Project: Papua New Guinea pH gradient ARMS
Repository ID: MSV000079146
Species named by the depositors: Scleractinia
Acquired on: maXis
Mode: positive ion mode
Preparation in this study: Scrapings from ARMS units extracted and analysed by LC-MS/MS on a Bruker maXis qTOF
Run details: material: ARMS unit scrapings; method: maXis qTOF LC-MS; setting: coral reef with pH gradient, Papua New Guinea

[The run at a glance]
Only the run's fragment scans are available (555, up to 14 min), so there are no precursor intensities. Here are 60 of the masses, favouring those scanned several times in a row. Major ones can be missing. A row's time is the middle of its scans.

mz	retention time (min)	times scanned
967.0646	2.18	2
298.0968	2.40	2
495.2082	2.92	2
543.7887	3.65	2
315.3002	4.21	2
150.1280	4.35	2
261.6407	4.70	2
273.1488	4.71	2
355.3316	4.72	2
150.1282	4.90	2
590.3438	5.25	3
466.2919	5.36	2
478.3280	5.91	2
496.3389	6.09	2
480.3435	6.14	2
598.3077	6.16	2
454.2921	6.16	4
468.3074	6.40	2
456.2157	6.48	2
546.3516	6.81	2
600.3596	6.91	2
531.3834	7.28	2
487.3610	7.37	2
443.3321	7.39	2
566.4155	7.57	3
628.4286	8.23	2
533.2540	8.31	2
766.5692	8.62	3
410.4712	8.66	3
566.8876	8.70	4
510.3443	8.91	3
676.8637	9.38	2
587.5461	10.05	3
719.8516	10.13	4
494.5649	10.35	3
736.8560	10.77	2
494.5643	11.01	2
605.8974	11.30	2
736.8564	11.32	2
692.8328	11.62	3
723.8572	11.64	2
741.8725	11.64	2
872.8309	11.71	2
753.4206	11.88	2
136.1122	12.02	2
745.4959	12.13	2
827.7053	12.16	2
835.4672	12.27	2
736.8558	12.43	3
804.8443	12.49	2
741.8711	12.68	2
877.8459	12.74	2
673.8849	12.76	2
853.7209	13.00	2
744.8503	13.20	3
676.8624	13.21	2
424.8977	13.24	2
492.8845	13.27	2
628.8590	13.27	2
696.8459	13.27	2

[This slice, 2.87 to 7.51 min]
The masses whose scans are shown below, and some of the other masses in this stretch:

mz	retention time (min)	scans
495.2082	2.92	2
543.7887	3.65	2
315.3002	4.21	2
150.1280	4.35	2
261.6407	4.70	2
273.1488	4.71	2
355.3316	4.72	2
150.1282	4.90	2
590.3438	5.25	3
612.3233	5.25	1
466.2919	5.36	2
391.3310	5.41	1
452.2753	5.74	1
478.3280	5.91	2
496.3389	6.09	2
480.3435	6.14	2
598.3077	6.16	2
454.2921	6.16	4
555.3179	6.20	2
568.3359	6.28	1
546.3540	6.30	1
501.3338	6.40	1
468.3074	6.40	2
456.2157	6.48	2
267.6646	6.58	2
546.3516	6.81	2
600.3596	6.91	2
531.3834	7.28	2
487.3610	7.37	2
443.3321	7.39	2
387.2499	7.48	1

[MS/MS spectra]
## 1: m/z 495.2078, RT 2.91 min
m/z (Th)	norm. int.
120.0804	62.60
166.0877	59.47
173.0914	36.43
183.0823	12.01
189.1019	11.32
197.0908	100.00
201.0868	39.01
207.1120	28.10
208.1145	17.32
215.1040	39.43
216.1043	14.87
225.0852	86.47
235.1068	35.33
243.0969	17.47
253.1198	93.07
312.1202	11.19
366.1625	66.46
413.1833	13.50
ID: Likely formula C22H30N4O9 ([M+H]+, ion C22H31N4O9+). Confidence 0.96.
Candidates for C22H30N4O9 [M+H]+, with the chance of each: NC(CCC(=O)O)C(=O)N1CC(O)CC1C(=O)NC(CO)C(=O)NC(Cc1ccccc1)C(=O)O (in silico): 12%; none of these: 88%

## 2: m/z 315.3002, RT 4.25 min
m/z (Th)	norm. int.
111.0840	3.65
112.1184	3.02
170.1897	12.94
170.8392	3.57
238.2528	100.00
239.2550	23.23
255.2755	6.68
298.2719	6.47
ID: Ion formula probably C18H39N2O2+. Confidence 0.60.

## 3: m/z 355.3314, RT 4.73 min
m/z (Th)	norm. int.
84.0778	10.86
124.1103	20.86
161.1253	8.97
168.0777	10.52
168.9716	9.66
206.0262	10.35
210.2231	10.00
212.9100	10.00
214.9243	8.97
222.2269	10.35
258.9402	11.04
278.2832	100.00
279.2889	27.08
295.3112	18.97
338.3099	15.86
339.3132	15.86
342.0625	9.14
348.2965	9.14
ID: Ion formula probably C21H43N2O2+. Confidence 0.60.

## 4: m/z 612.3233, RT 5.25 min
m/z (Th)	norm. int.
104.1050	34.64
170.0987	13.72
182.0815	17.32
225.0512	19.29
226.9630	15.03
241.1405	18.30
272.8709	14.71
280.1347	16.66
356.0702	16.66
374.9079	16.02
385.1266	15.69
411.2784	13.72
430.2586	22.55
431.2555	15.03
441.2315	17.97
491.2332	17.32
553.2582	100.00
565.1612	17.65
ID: Ion formula probably C29H52NNaO9P+. This ion alone may not settle the call. Confidence 0.78.

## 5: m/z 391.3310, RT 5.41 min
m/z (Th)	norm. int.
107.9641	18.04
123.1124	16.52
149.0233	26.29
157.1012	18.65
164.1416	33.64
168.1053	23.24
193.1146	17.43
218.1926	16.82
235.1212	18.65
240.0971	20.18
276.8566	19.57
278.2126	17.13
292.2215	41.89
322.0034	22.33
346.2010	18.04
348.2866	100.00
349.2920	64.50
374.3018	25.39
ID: Ion formula probably C24H43N2O2+. Some main peaks are unassigned, so the spectrum may be mixed.

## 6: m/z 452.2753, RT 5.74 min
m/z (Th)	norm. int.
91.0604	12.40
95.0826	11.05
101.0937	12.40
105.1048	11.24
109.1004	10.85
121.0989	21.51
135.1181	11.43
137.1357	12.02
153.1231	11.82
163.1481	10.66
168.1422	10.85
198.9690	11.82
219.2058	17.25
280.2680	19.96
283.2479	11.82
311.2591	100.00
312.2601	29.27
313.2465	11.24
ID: Likely the lipid LPE 16:1 (C21H42NO7P, [M+H]+).

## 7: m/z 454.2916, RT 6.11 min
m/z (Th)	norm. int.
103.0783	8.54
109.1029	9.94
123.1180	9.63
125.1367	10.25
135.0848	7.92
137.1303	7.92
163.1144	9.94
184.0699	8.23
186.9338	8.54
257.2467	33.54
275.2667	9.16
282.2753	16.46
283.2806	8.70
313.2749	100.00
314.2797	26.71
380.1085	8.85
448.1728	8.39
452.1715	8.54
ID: Composition C21H45NO7P+; not identified further. Confidence 0.98.

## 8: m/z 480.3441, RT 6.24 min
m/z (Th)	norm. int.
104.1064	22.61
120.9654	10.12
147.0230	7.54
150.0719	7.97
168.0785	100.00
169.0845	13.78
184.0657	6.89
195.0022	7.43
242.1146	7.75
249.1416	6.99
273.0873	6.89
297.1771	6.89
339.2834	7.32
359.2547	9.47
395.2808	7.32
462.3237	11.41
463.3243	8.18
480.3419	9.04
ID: Composition C24H51NO6P+; not identified further. Confidence 0.95.

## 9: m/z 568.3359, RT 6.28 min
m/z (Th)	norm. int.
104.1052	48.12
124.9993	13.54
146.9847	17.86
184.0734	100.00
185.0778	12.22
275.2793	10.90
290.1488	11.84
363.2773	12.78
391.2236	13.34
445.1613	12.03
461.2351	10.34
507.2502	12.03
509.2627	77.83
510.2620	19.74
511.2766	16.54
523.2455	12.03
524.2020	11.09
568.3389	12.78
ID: Composition C28H52NNaO7P+; not identified further. This ion alone may not settle the call. Confidence 0.90.

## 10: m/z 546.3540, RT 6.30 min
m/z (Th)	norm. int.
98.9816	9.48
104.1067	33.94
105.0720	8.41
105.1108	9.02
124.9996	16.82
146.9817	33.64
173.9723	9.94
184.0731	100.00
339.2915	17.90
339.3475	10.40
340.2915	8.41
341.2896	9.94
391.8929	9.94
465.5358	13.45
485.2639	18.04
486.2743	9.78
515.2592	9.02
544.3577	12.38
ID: Tentatively the lipid LPC 20:3 (C28H52NO7P, [M+H]+). Confidence 0.58.

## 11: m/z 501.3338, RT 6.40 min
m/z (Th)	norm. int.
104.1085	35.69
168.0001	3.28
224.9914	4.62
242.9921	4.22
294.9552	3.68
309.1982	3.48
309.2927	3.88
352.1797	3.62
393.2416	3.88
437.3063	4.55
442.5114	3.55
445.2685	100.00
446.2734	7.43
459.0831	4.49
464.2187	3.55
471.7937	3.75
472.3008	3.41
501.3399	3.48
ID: Ion formula probably C25H51NaO6P+. This ion alone may not settle the call. Confidence 0.54.

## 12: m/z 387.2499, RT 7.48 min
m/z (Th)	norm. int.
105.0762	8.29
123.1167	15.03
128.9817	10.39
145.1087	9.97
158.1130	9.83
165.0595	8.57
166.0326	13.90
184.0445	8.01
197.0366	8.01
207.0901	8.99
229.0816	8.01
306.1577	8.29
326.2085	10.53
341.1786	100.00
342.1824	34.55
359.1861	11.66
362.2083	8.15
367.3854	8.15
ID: Ion formula probably C22H36NaO4+. Some main peaks are unassigned, so the spectrum may be mixed.

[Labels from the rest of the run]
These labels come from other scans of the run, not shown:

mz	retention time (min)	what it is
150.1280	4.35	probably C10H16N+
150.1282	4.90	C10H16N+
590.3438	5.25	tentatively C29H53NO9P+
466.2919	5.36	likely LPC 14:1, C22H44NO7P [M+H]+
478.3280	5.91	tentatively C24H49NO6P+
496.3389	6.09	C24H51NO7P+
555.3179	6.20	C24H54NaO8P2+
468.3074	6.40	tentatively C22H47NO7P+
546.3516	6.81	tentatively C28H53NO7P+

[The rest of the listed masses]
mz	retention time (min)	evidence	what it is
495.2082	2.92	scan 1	probably C22H30N4O9 [M+H]+
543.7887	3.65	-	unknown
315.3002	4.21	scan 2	tentatively C18H39N2O2+
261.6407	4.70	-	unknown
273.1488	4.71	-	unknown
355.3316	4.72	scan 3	tentatively C21H43N2O2+
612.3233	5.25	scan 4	tentatively C29H52NNaO9P+
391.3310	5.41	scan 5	tentatively C24H43N2O2+ (the spectrum may be mixed)
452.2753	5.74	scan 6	likely LPE 16:1, C21H42NO7P [M+H]+
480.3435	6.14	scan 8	C24H51NO6P+
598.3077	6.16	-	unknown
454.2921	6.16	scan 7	C21H45NO7P+
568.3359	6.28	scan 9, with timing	probably [M+Na]+ of the molecule that gives 546.3540 (tentatively LPC 20:3)
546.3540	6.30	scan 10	tentatively LPC 20:3, C28H52NO7P [M+H]+
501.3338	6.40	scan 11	tentatively C25H51NaO6P+
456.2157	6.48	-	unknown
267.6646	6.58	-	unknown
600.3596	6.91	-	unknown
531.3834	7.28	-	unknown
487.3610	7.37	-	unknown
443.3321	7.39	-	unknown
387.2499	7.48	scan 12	tentatively C22H36NaO4+ (the spectrum may be mixed)

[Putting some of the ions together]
- At 6.30 min, 2 masses probably come from one molecule, tentatively LPC 20:3 (C28H52NO7P): 546.3540 [M+H]+ and 568.3359 [M+Na]+.